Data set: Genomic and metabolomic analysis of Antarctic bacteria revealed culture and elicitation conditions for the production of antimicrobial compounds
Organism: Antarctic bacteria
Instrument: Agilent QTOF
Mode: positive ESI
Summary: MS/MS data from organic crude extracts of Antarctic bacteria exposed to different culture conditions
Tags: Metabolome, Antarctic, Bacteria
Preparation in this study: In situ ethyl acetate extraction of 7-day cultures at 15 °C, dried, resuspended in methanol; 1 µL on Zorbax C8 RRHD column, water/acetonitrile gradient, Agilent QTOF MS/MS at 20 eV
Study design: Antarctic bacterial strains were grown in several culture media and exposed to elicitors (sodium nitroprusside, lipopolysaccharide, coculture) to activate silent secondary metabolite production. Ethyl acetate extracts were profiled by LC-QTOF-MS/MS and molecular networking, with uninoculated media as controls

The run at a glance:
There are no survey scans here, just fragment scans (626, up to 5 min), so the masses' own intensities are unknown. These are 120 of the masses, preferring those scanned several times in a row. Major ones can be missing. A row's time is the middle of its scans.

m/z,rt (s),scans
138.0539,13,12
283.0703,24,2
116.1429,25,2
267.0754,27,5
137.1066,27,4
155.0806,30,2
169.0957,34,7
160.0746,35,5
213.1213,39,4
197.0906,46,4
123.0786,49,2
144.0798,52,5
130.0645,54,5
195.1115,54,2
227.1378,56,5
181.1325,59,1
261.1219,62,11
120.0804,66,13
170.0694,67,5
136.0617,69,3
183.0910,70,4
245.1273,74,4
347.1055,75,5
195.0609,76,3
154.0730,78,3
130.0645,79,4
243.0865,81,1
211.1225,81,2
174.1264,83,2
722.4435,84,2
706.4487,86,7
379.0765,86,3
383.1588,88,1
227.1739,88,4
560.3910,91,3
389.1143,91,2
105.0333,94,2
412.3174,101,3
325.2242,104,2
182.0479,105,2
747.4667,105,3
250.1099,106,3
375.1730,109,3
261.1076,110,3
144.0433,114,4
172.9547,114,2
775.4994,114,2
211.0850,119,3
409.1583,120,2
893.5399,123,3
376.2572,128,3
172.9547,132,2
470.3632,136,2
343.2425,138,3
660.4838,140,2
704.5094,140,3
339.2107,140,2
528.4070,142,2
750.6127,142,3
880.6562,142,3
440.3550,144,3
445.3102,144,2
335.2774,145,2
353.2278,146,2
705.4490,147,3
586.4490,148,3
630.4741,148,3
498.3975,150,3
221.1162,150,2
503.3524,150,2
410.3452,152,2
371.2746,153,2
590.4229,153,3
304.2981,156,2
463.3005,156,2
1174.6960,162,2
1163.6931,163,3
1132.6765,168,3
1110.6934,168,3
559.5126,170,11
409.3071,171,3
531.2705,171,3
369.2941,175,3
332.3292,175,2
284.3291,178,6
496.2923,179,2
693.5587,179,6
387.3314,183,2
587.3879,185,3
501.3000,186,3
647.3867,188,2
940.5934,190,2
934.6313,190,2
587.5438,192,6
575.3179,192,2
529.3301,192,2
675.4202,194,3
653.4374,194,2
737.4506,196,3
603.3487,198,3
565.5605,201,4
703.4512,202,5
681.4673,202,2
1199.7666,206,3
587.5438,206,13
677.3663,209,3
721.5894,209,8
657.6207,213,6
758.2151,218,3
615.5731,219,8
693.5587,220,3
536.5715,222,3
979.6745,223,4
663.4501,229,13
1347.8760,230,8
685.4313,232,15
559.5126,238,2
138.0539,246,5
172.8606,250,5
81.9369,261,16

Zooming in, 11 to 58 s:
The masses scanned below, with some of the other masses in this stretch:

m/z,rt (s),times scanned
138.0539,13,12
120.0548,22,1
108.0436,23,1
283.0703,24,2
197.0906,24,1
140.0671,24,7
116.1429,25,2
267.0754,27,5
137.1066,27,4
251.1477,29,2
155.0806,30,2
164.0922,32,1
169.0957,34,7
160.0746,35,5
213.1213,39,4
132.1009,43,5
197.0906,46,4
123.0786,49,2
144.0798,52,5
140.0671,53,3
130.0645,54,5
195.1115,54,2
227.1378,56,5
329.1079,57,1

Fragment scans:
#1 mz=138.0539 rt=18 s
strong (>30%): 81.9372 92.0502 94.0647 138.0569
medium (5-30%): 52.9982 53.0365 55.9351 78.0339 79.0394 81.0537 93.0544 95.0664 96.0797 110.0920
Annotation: Neutral losses: CO2 to 94.0647, C2H4O2 to 78.0339. Fragments with one fitting formula: 78.0339 C5H4N+.

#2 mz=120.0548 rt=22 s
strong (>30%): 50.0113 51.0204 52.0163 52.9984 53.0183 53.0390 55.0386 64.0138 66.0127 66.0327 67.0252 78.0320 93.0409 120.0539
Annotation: Best ion formula, uncertain: C6H6N3+. Much of the strong signal is not assigned to this ion.

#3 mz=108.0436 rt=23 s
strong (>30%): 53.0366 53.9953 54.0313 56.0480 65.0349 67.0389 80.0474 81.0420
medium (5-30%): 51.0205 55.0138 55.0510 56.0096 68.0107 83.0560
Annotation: Composition C6H6NO+; not identified further. This scan alone may not settle the call. Much of the strong signal is not assigned to this ion.

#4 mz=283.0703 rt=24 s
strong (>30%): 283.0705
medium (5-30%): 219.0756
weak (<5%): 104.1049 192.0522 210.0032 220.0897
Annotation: Formula candidates: C15H11N2O4+, score 0.46.

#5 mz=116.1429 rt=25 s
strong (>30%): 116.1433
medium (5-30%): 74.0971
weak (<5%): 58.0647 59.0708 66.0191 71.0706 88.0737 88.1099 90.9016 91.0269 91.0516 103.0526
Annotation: Composition C7H18N+; not identified further. This scan alone may not settle the call.

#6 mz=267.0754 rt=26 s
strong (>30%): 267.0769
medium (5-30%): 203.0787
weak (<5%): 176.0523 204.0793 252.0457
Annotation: Best ion formula, uncertain: C10H16N2NaO3S+. This scan alone may not settle the call.
Ranked candidates for C10H16N2O3S [M+Na]+: Cyclo(L-Pro-OMet), C[S+]([O-])CCC1NC(=O)C2CCCN2C1=O 0.26; something else 0.74
Peak formulas, by exact mass: 267.0769 C10H16N2NaO3S+ (precursor); 203.0787 C9H12N2NaO2+ (loss of CH4OS); 176.0523 C10H10NS+

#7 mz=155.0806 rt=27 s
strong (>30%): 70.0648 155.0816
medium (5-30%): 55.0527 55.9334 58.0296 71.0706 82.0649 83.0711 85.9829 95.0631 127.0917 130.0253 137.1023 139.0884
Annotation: Ion C7H11N2O2+, likely [M+H]+ of C7H10N2O2; structure open. This scan alone may not settle the call.
Ranked candidates for C7H10N2O2 [M+H]+: Cyclo-prolylglycine, O=C1NCC(=O)N2CCCC12 0.35; 3-prop-2-enylpiperazine-2,5-dione, C=CCC1NC(=O)CNC1=O 0.13; 3-propan-2-ylidenepiperazine-2,5-dione, CC(C)=C1NC(=O)CNC1=O 0.06; 6,7,8,8a-tetrahydro-4H-pyrrolo[1,2-a]pyrazine-1,3-dione, O=C1CN2CCCC2C(=O)N1 0.03; something else 0.43
Peak formulas, by exact mass: 155.0816 C7H11N2O2+ (precursor); 82.0649 C5H8N+ (loss of C2H3NO2); 70.0648 C4H8N+ (loss of C3H3NO2); 58.0296 C2H4NO+ (loss of C5H7NO); 55.0527 C4H7+

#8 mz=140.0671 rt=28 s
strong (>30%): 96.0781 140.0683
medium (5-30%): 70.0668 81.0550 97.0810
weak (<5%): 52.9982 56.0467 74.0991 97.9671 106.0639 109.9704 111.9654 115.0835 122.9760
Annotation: Best ion formula, uncertain: C5H11NNaO2+. This scan alone may not settle the call.
Peak formulas, by exact mass: 140.0683 C5H11NNaO2+ (precursor); 96.0781 C4H11NNa+ (loss of CO2); 52.9982 CH2NaO+ (loss of C4H9NO)

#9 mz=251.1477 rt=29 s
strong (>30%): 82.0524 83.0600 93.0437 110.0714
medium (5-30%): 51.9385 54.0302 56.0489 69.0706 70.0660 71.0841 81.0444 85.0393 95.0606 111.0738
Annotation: Best ion formula, uncertain: C12H19N4O2+. Class: Carboxylic acids and derivatives.
Peak formulas, by exact mass: 110.0714 C5H8N3+; 95.0606 C5H7N2+; 93.0437 C5H5N2+; 85.0393 C3H5N2O+; 83.0600 C4H7N2+; 81.0444 C4H5N2+; 71.0841 C5H11+; 70.0660 C4H8N+; 69.0706 C5H9+; 56.0489 C3H6N+

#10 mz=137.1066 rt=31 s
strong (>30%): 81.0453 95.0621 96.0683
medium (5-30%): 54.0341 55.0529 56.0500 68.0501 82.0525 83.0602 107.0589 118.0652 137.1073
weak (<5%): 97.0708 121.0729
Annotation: Ion C8H13N2+, likely [M+H]+ of C8H12N2; structure open.
Peak formulas, by exact mass: 137.1073 C8H13N2+ (precursor); 107.0589 C6H7N2+ (loss of C2H6); 83.0602 C4H7N2+ (loss of C4H6); 81.0453 C4H5N2+ (loss of C4H8); 68.0501 C4H6N+ (loss of C4H7N); 56.0500 C3H6N+ (loss of C5H7N); 55.0529 C4H7+ (loss of C4H6N2); 54.0341 C3H4N+ (loss of C5H9N)

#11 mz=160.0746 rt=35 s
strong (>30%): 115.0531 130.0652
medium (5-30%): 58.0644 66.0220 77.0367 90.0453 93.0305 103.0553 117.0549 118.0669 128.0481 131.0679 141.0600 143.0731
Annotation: Ion C10H10NO+, likely [M+H]+ of C10H9NO; structure open.
Ranked candidates for C10H9NO [M+H]+: quinolin-4-ylmethanol, OCc1ccnc2ccccc12 0.10; Indole-3-acetaldehyde, O=CCc1c[nH]c2ccccc12 0.04; something else 0.86
Peak formulas, by exact mass: 130.0652 C9H8N+ (loss of CH2O); 128.0481 C9H6N+ (loss of CH4O); 115.0531 C9H7+ (loss of CH3NO); 103.0553 C8H7+ (loss of C2H3NO)

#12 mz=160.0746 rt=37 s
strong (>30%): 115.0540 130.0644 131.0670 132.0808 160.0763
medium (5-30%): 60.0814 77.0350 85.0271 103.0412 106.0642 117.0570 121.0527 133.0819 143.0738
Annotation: Best ion formula, uncertain: C10H10NO+.
Ranked candidates for C10H9NO [M+H]+: quinolin-4-ylmethanol, OCc1ccnc2ccccc12 0.10; something else 0.90
Peak formulas, by exact mass: 160.0763 C10H10NO+ (precursor); 132.0808 C9H10N+ (loss of CO); 130.0644 C9H8N+ (loss of CH2O); 115.0540 C9H7+ (loss of CH3NO); 106.0642 C7H8N+ (loss of C3H2O)

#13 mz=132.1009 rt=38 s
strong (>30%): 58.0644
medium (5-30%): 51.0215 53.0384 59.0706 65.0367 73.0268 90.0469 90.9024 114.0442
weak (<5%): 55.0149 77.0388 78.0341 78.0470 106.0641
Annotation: Composition C6H14NO2+; not identified further. This scan alone may not settle the call.
Peak formulas, by exact mass: 73.0268 C3H5O2+ (loss of C3H9N); 58.0644 C3H8N+ (loss of C3H6O2); 53.0384 C4H5+; 51.0215 C4H3+

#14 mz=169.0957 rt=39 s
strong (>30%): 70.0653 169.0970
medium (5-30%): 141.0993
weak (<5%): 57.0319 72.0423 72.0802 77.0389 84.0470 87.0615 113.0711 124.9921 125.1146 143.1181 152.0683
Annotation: Ion C8H13N2O2+, likely [M+H]+ of C8H12N2O2; structure open.
Ranked candidates for C8H12N2O2 [M+H]+: Cyclo(-Ala-Pro), CC1N=C(O)C2CCCN2C1=O 0.16; something else 0.84
Peak formulas, by exact mass: 169.0970 C8H13N2O2+ (precursor); 113.0711 C5H9N2O+ (loss of C3H4O); 77.0389 C6H5+ (loss of C2H8N2O2); 72.0802 C4H10N+ (loss of C4H3NO2); 70.0653 C4H8N+ (loss of C4H5NO2); 57.0319 C3H5O+

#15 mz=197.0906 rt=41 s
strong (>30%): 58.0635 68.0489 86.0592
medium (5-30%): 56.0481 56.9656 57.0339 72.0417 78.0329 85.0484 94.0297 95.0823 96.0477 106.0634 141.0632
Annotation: Best ion formula, uncertain: C9H13N2O3+.
Peak formulas, by exact mass: 106.0634 C7H8N+ (loss of C2H5NO3); 94.0297 C5H4NO+; 86.0592 C4H8NO+; 78.0329 C5H4N+; 68.0489 C4H6N+; 58.0635 C3H8N+; 57.0339 C3H5O+; 56.0481 C3H6N+

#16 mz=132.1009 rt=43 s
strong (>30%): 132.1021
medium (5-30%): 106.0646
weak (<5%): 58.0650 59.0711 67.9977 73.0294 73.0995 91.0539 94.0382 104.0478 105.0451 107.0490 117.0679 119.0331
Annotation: Composition C6H14NO2+; not identified further. This scan alone may not settle the call.

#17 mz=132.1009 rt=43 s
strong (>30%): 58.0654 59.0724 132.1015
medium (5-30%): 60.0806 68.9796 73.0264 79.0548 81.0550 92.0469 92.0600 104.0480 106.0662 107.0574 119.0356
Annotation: Composition C6H14NO2+; not identified further. This scan alone may not settle the call.
Ranked candidates: (2-hydroxy-3-oxopropyl)-trimethylazanium, C[N+](C)(C)CC(O)C=O as [M]+ 0.16; Beta-alanine betaine, C[N+](C)(C)CCC(=O)[O-] as [M+H]+ 0.07; something else 0.77
Peak formulas, by exact mass: 132.1015 C6H14NO2+ (precursor); 79.0548 C6H7+ (loss of 2 H2O + NH3); 60.0806 C3H10N+ (loss of C3H4O2); 58.0654 C3H8N+ (loss of C3H6O2)

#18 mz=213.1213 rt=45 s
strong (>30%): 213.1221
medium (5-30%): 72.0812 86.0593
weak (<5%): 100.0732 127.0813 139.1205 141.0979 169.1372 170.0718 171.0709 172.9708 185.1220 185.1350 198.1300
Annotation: Composition C10H17N2O3+; not identified further. This scan alone may not settle the call.

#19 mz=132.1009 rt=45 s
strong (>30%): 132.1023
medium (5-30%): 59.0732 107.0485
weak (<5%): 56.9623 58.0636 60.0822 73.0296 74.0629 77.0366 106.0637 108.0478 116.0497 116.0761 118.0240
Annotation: Best ion formula, uncertain: C6H14NO2+.

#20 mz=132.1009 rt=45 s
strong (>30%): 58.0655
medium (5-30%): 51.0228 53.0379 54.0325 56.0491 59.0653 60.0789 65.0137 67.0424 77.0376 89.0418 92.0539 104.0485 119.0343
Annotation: Composition C6H14NO2+; not identified further. This scan alone may not settle the call.
Peak formulas, by exact mass: 58.0655 C3H8N+ (loss of C3H6O2); 56.0491 C3H6N+ (loss of C3H8O2); 54.0325 C3H4N+; 53.0379 C4H5+; 51.0228 C4H3+

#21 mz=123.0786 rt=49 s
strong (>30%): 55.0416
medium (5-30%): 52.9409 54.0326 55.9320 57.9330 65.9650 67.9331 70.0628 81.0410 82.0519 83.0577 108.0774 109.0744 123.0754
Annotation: Best ion formula, uncertain: C8H11O+. This scan alone may not settle the call. Much of the strong signal is not assigned to this ion.

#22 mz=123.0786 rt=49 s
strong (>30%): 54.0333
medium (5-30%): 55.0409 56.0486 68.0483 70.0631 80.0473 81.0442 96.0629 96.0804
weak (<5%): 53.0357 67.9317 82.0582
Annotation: Composition C8H11O+; not identified further. This scan alone may not settle the call. Much of the strong signal is not assigned to this ion.

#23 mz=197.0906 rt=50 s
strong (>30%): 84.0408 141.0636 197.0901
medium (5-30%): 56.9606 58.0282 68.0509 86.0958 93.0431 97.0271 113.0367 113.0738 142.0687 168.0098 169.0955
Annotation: Composition C9H13N2O3+; not identified further. This scan alone may not settle the call.

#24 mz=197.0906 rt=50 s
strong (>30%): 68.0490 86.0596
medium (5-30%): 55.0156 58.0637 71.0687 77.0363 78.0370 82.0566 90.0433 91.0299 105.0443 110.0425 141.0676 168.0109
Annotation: Best ion formula, uncertain: C9H13N2O3+.
Peak formulas, by exact mass: 105.0443 C6H5N2+ (loss of C3H8O3); 91.0299 C5H3N2+; 86.0596 C4H8NO+; 68.0490 C4H6N+; 58.0637 C3H8N+

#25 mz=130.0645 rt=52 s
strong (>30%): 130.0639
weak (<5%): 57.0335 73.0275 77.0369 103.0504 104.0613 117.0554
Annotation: Best ion formula, uncertain: C9H8N+.

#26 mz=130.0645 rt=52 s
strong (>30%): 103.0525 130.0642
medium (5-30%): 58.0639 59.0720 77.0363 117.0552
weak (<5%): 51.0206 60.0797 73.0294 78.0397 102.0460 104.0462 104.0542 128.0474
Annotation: Composition C9H8N+; not identified further. This scan alone may not settle the call.

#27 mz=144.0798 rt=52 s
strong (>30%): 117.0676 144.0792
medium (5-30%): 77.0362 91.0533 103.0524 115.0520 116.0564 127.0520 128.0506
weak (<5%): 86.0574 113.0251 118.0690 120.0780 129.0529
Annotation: Composition C10H10N+; not identified further. This scan alone may not settle the call.

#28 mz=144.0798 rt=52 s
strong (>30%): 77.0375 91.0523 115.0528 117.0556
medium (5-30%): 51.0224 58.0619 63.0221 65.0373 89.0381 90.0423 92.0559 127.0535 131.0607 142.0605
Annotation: Composition C10H10N+; not identified further. This scan alone may not settle the call.
Peak formulas, by exact mass: 127.0535 C10H7+ (loss of NH3); 115.0528 C9H7+ (loss of CH3N); 91.0523 C7H7+ (loss of C3H3N); 89.0381 C7H5+ (loss of C3H5N); 77.0375 C6H5+ (loss of C4H5N); 65.0373 C5H5+ (loss of C5H5N); 63.0221 C5H3+ (loss of C5H7N); 51.0224 C4H3+ (loss of C6H7N)

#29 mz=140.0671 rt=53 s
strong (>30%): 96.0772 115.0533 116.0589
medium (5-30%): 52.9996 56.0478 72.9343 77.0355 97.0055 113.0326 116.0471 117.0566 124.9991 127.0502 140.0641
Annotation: Best ion formula, uncertain: C5H11NNaO2+. This scan alone may not settle the call. Much of the strong signal is not assigned to this ion.

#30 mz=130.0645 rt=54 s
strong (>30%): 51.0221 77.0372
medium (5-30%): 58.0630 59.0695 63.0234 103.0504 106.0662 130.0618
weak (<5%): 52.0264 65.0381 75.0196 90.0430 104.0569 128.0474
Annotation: Composition C9H8N+; not identified further. This scan alone may not settle the call.
Peak formulas, by exact mass: 77.0372 C6H5+ (loss of C3H3N); 65.0381 C5H5+ (loss of C4H3N); 63.0234 C5H3+ (loss of C4H5N); 51.0221 C4H3+ (loss of C5H5N)

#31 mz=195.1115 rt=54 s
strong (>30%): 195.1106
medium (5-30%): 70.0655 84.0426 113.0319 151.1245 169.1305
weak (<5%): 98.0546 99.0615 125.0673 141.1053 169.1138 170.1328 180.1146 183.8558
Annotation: Best ion formula, uncertain: C10H15N2O2+. This scan alone may not settle the call.

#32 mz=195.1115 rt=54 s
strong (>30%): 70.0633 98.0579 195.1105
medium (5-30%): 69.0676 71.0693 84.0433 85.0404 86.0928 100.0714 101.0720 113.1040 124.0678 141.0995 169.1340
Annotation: Best ion formula, uncertain: C10H15N2O2+. This scan alone may not settle the call.

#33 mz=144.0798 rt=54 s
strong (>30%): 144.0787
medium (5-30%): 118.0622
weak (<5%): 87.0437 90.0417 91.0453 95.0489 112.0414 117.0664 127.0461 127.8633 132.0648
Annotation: Composition C10H10N+; not identified further. This scan alone may not settle the call.

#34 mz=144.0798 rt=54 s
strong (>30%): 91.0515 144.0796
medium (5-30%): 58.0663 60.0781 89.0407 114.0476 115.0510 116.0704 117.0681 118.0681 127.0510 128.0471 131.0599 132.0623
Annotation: Best ion formula, uncertain: C10H10N+.

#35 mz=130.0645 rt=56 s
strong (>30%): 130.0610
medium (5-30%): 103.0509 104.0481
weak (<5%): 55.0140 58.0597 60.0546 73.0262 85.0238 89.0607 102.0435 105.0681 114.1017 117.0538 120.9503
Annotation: Fragments with one fitting formula: 89.0607 C4H9O2+. Possible markers: 89.0607 (polyethylene glycol unit).

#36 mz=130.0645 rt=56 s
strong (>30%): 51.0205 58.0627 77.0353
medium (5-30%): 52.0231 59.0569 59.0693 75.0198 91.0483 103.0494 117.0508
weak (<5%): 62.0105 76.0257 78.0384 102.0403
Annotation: Composition C9H8N+; not identified further. This scan alone may not settle the call. Much of the strong signal is not assigned to this ion.

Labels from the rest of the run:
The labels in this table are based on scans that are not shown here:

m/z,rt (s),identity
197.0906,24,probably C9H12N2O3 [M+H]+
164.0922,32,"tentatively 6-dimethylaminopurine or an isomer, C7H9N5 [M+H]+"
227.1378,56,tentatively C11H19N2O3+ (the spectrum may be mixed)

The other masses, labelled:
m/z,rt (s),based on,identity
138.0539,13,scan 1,no label
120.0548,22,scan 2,tentatively C6H6N3+ (the spectrum may be mixed)
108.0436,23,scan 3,probably C6H6NO+ (the spectrum may be mixed)
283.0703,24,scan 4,no label
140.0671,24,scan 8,tentatively C5H11NNaO2+
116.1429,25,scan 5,probably C7H18N+
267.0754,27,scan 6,tentatively C10H16N2NaO3S+
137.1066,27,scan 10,probably C8H12N2 [M+H]+
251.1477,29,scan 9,tentatively C12H19N4O2+
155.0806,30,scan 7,probably C7H10N2O2 [M+H]+
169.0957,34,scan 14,probably C8H12N2O2 [M+H]+
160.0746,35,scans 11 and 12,probably C10H9NO [M+H]+
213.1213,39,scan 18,probably C10H17N2O3+
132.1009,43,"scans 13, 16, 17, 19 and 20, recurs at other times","probably C6H14NO2+ (perhaps background, or a peak's tail)"
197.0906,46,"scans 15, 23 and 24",tentatively C9H13N2O3+
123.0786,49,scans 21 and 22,tentatively C8H11O+ (the spectrum may be mixed)
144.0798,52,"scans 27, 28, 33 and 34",probably C10H10N+
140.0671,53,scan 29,tentatively C5H11NNaO2+ (the spectrum may be mixed)
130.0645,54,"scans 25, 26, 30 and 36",tentatively C9H8N+
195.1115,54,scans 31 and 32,tentatively C10H15N2O2+
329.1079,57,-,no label